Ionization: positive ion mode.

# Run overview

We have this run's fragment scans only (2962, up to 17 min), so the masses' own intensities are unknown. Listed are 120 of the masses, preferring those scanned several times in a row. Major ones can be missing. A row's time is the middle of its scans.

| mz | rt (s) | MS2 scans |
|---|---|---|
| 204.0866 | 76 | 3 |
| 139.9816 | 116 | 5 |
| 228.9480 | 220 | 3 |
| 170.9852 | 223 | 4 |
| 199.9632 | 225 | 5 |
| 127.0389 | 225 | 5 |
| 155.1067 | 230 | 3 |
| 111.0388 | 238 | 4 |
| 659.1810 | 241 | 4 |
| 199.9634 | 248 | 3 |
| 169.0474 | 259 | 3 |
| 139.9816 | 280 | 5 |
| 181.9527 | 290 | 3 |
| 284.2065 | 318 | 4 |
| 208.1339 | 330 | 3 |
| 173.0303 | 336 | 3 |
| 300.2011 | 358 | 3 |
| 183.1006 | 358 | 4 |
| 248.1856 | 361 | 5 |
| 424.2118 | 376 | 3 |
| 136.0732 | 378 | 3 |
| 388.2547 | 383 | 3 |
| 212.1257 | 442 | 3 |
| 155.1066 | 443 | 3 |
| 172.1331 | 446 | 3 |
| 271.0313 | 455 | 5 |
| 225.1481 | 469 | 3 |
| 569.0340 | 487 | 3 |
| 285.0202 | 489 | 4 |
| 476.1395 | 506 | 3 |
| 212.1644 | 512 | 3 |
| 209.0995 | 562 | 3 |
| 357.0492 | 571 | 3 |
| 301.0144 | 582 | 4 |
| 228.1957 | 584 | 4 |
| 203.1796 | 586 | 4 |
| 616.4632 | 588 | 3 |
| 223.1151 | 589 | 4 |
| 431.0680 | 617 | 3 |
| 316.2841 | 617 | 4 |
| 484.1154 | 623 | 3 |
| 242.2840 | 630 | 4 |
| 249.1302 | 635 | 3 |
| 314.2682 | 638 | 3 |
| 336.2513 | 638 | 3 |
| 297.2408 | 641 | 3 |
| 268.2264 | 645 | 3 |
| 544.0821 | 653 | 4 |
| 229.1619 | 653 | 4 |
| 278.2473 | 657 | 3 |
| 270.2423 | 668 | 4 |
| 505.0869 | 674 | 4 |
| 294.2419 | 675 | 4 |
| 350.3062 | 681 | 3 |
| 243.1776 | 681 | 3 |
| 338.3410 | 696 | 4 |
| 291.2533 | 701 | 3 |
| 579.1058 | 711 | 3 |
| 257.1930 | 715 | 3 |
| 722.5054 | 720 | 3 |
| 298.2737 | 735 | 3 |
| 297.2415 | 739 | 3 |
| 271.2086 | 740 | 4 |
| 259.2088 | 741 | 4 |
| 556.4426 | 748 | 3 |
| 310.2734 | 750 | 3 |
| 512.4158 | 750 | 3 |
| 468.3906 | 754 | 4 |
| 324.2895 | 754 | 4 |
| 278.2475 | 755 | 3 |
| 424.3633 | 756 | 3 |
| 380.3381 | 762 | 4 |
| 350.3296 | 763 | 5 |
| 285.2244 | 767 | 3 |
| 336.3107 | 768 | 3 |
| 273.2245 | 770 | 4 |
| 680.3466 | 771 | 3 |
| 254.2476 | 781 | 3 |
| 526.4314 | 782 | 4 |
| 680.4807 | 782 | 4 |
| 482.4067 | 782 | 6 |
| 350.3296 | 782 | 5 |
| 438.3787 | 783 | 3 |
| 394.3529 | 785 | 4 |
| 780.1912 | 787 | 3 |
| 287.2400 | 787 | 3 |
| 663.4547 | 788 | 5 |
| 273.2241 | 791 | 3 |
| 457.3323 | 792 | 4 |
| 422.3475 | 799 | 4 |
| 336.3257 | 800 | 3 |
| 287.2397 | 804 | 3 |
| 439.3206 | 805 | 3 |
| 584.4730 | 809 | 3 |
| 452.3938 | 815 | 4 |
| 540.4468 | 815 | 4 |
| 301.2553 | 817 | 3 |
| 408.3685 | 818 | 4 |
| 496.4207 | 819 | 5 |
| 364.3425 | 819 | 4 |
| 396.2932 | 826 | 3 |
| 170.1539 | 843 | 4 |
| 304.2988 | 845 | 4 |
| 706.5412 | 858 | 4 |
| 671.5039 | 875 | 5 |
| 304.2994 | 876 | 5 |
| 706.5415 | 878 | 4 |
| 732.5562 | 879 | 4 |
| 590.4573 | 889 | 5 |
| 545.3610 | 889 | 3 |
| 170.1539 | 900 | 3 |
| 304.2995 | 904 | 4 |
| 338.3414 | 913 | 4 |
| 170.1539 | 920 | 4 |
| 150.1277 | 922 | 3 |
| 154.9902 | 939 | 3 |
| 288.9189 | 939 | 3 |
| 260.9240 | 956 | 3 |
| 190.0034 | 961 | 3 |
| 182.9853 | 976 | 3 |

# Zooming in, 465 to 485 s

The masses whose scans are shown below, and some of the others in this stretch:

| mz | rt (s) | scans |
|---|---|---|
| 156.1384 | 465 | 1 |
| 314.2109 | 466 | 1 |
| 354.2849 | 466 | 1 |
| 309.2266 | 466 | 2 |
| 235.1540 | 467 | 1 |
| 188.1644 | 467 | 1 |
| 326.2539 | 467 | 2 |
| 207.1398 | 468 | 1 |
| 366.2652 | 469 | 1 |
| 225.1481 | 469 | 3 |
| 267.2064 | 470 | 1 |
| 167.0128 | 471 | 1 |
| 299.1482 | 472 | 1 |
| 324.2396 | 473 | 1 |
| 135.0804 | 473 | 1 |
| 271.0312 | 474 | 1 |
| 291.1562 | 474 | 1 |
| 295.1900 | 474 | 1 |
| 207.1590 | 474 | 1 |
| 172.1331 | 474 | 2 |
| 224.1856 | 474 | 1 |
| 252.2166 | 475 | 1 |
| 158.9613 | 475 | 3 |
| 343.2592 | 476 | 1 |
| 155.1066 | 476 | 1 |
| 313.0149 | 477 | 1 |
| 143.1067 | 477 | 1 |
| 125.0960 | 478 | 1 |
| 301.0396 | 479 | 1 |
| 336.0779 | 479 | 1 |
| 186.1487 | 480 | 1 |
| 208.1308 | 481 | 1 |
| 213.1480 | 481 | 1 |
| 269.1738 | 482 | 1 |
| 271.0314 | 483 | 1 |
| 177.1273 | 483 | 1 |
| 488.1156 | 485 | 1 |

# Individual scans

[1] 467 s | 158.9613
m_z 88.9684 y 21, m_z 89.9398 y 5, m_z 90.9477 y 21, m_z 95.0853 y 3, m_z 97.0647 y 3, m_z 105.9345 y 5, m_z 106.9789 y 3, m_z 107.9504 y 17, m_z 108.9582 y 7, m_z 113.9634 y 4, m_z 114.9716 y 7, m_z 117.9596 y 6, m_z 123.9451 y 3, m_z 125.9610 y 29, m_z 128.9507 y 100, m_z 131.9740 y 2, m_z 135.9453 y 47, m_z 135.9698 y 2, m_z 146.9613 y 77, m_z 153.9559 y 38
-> Reads as salt cluster ion.

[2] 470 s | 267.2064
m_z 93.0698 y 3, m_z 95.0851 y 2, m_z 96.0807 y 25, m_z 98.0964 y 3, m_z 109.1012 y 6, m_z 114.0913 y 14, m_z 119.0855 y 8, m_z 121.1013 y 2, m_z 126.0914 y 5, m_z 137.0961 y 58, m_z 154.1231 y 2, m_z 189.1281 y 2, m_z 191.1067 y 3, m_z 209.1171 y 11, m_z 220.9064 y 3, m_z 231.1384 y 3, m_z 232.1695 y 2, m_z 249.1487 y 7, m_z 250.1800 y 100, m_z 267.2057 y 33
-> Composition C15H27N2O2+; not identified further.
Peaks: 96.0807 C6H10N+ | 109.1012 C8H13+ | 114.0913 C6H12NO+ | 119.0855 C9H11+ | 126.0914 C7H12NO+ | 137.0961 C9H13O+ | 250.1800 C15H24NO2+ loss of NH3 | 267.2057 precursor

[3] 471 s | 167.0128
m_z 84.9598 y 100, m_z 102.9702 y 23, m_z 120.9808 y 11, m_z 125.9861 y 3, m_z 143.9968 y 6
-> Reads as calcium adduct ion (CaC5H7N2O2+).

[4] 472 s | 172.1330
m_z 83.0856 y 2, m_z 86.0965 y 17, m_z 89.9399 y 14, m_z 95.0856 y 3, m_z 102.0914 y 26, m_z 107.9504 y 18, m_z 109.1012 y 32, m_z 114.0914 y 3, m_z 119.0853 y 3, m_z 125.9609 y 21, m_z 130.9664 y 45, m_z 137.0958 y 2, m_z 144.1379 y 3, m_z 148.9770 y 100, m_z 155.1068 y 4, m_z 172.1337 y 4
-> Composition C9H18NO2+; not identified further. Some main peaks are unassigned, so the spectrum may be mixed.

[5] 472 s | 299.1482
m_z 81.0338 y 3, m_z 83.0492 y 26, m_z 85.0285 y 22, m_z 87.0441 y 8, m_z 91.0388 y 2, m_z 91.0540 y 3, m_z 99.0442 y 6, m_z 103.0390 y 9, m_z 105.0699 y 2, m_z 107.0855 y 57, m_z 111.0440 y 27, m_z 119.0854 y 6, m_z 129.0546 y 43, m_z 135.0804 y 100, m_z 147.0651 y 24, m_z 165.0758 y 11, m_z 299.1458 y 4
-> Ion C15H23O6+, likely [M+H]+ of C15H22O6; structure open.
Candidates for C15H22O6 [M+H]+, with the chance of each: Cc1ccc(C2OCC(O)C(C(O)C(O)CO)O2)cc1C 0.15 | Cc1ccc(C2OC(CO)C(O)C(C(O)CO)O2)cc1C 0.08 | Cc1ccc(C2OCC(O)C(C(O)C(O)CO)O2)c(C)c1 0.06 | other 0.71
Peaks: 83.0492 C5H7O+ | 85.0285 C4H5O2+ | 87.0441 C4H7O2+ | 99.0442 C5H7O2+ | 103.0390 C4H7O3+ | 107.0855 C8H11+ | 111.0440 C6H7O2+ | 119.0854 C9H11+ | 129.0546 C6H9O3+ | 135.0804 C9H11O+ | 147.0651 C6H11O4+ | 165.0758 C6H13O5+ | 299.1458 precursor

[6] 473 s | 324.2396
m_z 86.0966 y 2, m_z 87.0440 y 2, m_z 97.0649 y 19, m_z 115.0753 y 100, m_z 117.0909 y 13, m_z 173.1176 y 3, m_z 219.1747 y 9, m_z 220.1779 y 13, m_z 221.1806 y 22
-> Ion C15H34NO6+, likely [M+NH4]+ of C15H30O6; structure open.
Peaks: 97.0649 C6H9O+ | 115.0753 C6H11O2+ | 117.0909 C6H13O2+

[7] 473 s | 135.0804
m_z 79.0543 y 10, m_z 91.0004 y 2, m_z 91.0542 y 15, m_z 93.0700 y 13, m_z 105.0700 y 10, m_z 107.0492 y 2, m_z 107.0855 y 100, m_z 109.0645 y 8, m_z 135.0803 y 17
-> Composition C9H11O+; not identified further. Class: Benzene and substituted derivatives.
Peaks: 79.0543 C6H7+ loss of C3H4O | 91.0542 C7H7+ loss of C2H4O | 93.0700 C7H9+ loss of C2H2O | 105.0700 C8H9+ loss of CH2O | 107.0855 C8H11+ loss of CO | 109.0645 C7H9O+ loss of C2H2 | 135.0803 precursor

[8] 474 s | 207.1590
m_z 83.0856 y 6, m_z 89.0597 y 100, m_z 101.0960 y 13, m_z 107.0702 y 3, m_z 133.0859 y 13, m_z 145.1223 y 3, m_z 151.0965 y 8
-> Triethylene glycol monobutyl ether, CCCCOCCOCCOCCO; C10H22O4, [M+H]+. No standard was run. Class: Organooxygen compounds.
Candidates for C10H22O4 [M+H]+, with the chance of each: Triethylene glycol monobutyl ether, CCCCOCCOCCOCCO 0.98 | other 0.02
Peaks: 83.0856 C6H11+ | 89.0597 C4H9O2+ | 101.0960 C6H13O+ | 133.0859 C6H13O3+ loss of C4H10O | 151.0965 C6H15O4+ loss of C4H8

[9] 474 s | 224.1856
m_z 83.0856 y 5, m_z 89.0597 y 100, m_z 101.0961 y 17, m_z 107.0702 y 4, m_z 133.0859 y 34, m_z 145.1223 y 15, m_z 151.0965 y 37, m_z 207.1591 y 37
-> Appears at about the same time as scan 8, and the two masses fit one molecule, C10H22O4, as [M+H]+ there and [M+NH4]+ here. Triethylene glycol monobutyl ether, CCCCOCCOCCOCCO; C10H22O4, [M+NH4]+. No standard was run. Class: Organooxygen compounds.
Candidates for C10H22O4 [M+NH4]+, with the chance of each: Triethylene glycol monobutyl ether, CCCCOCCOCCOCCO 0.96 | other 0.04
Peaks: 83.0856 C6H11+ | 89.0597 C4H9O2+ | 101.0961 C6H13O+ | 107.0702 C4H11O3+ | 145.1223 C8H17O2+ | 151.0965 C6H15O4+ loss of C4H11N | 207.1591 C10H23O4+ loss of NH3

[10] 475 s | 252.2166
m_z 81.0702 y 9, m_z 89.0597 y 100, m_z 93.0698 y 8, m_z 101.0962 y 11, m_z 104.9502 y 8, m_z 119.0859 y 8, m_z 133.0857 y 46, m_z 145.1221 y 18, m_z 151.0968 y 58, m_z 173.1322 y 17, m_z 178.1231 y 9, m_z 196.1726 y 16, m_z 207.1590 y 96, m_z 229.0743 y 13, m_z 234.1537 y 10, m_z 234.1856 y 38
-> Ion C12H30NO4+, likely [M+NH4]+ of C12H26O4; structure open. Class: Organooxygen compounds.
Peaks: 81.0702 C6H9+ | 89.0597 C4H9O2+ | 93.0698 C7H9+ | 101.0962 C6H13O+ | 119.0859 C9H11+ | 133.0857 C6H13O3+ | 151.0968 C6H15O4+ | 207.1590 C10H23O4+ loss of C2H7N

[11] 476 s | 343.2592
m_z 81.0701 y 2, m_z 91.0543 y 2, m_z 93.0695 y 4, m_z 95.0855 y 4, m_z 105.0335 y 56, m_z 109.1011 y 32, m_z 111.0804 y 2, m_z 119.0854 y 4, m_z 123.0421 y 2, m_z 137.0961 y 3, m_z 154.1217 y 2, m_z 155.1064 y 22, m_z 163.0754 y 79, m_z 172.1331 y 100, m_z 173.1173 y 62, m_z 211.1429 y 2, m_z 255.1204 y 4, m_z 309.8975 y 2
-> Tentative composition C18H35N2O4+.
Peaks: 105.0335 C7H5O+ | 109.1011 C8H13+ | 155.1064 C9H15O2+ | 163.0754 C10H11O2+ | 172.1331 C9H18NO2+ | 173.1173 C9H17O3+

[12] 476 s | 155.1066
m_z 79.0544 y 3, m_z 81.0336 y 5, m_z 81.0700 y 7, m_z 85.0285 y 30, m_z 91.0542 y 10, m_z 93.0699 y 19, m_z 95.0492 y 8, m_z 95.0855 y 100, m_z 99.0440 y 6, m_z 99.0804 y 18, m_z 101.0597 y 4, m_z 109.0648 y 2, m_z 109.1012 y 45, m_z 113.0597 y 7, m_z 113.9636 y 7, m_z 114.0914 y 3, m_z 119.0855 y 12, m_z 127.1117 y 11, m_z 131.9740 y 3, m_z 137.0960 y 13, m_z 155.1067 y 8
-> Composition C9H15O2+; not identified further.
Peaks: 81.0336 C5H5O+ loss of C4H10O | 81.0700 C6H9+ loss of C3H6O2 | 85.0285 C4H5O2+ loss of C5H10 | 91.0542 C7H7+ | 93.0699 C7H9+ loss of C2H6O2 | 95.0492 C6H7O+ loss of C3H8O | 95.0855 C7H11+ loss of C2H4O2 | 99.0440 C5H7O2+ loss of C4H8 | 99.0804 C6H11O+ loss of C3H4O | 109.1012 C8H13+ loss of CH2O2 | 113.0597 C6H9O2+ loss of C3H6 | 119.0855 C9H11+ loss of 2 H2O | 127.1117 C8H15O+ loss of CO | 137.0960 C9H13O+ loss of H2O | 155.1067 precursor

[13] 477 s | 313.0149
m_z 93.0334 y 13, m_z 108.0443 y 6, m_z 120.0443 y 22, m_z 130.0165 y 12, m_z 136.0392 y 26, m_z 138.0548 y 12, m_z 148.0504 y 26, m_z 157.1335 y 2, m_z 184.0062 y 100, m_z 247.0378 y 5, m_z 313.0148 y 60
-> Ion C11H10ClN4O3S+, likely [M+H]+ of C11H9ClN4O3S; structure open. Class: Benzene and substituted derivatives.
Candidates for C11H9ClN4O3S [M+H]+, with the chance of each: N-[4-[(6-chloropyridazin-3-yl)sulfamoyl]phenyl]formamide, O=CNc1ccc(S(=O)(=O)Nc2ccc(Cl)nn2)cc1 (in silico) 0.23 | other 0.77
Peaks: 93.0334 C6H5O+ | 108.0443 C6H6NO+ | 120.0443 C7H6NO+ | 130.0165 C4H5ClN3+ | 136.0392 C7H6NO2+ | 138.0548 C7H8NO2+ | 148.0504 C7H6N3O+ | 184.0062 C7H6NO3S+ | 247.0378 C11H8ClN4O+ loss of H2O2S | 313.0148 precursor

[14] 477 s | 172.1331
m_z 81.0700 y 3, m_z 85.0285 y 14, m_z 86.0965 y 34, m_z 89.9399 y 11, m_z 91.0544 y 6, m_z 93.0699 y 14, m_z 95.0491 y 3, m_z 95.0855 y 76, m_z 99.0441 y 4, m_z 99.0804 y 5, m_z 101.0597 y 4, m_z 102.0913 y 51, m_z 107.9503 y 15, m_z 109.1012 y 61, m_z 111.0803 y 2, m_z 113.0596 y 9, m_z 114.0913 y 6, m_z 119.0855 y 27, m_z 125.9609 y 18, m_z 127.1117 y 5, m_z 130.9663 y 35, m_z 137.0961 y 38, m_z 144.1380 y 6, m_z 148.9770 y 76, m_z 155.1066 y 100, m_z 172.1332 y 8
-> Composition C9H18NO2+; not identified further.
Peaks: 85.0285 C4H5O2+ loss of C5H13N | 91.0544 C7H7+ | 93.0699 C7H9+ | 95.0855 C7H11+ loss of C2H7NO2 | 99.0441 C5H7O2+ loss of C4H11N | 99.0804 C6H11O+ loss of C3H7NO | 101.0597 C5H9O2+ loss of C4H9N | 109.1012 C8H13+ loss of CH5NO2 | 113.0596 C6H9O2+ loss of C3H9N | 119.0855 C9H11+ loss of 2 H2O + NH3 | 127.1117 C8H15O+ loss of CH3NO | 137.0961 C9H13O+ loss of H2O + NH3 | 155.1066 C9H15O2+ loss of NH3 | 172.1332 precursor

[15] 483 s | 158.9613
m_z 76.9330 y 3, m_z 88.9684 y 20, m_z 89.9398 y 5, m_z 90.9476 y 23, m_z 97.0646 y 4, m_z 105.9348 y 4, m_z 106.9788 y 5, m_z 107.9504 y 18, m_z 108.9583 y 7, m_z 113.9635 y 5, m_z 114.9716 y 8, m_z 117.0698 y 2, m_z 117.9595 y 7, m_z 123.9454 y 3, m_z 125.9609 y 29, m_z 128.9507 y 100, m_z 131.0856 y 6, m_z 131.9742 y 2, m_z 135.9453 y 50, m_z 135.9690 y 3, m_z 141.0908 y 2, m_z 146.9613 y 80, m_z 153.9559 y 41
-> Reads as salt cluster ion.

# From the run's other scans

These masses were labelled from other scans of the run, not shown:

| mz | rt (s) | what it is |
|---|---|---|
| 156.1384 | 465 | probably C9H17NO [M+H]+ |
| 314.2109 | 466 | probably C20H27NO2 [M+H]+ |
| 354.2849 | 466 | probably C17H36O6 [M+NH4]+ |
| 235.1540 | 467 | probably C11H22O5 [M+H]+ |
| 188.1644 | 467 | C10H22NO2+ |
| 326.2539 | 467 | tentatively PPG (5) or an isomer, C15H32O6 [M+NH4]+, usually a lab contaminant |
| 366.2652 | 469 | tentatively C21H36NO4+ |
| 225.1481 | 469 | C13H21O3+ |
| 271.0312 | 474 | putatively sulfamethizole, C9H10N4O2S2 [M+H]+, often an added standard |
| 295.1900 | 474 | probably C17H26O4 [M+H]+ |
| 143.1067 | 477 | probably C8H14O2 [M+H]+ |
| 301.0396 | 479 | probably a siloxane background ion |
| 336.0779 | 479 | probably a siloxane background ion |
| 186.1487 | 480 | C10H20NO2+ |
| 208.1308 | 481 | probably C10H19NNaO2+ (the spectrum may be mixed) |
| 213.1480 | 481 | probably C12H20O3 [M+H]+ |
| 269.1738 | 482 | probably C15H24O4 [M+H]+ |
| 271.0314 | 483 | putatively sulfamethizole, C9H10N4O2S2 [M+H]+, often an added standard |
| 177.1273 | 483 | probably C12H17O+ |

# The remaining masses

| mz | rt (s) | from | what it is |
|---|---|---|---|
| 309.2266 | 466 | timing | probably [M+H]+ of the molecule that gives 326.2539 (tentatively PPG (5) or an isomer), usually a lab contaminant |
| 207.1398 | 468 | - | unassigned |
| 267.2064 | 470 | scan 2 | C15H27N2O2+ |
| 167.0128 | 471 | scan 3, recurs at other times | probably a calcium adduct ion (perhaps background, or a peak's tail) |
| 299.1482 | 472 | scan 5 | probably C15H22O6 [M+H]+ |
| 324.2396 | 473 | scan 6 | probably C15H30O6 [M+NH4]+ |
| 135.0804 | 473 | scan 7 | C9H11O+ |
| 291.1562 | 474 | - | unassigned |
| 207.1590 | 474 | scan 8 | Triethylene glycol monobutyl ether, C10H22O4 [M+H]+, usually a lab contaminant |
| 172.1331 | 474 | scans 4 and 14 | probably C9H18NO2+ (the spectrum may be mixed) |
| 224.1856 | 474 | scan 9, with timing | probably [M+NH4]+ of the molecule that gives 207.1590 (Triethylene glycol monobutyl ether), usually a lab contaminant |
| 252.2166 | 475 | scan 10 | probably C12H26O4 [M+NH4]+ |
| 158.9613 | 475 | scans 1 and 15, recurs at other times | probably a salt cluster ion (perhaps background, or a peak's tail) |
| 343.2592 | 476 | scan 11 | tentatively C18H35N2O4+ |
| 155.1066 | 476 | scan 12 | C9H15O2+ |
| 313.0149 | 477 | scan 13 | probably C11H9ClN4O3S [M+H]+ |
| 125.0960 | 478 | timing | probably [M+H-H2O]+ of the molecule that gives 143.1067 (C8H14O2) |
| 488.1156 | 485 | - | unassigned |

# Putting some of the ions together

- At 467 s, 2 masses probably come from one molecule, tentatively PPG (5) or an isomer (C15H32O6), usually a lab contaminant: 326.2539 [M+NH4]+ and 309.2266 [M+H]+.
- At 474 s, 2 masses probably come from one molecule, Triethylene glycol monobutyl ether (C10H22O4), usually a lab contaminant: 207.1590 [M+H]+ and 224.1856 [M+NH4]+.
- At 477 s, 2 masses probably come from one molecule, C8H14O2: 143.1067 [M+H]+ and 125.0960 [M+H-H2O]+.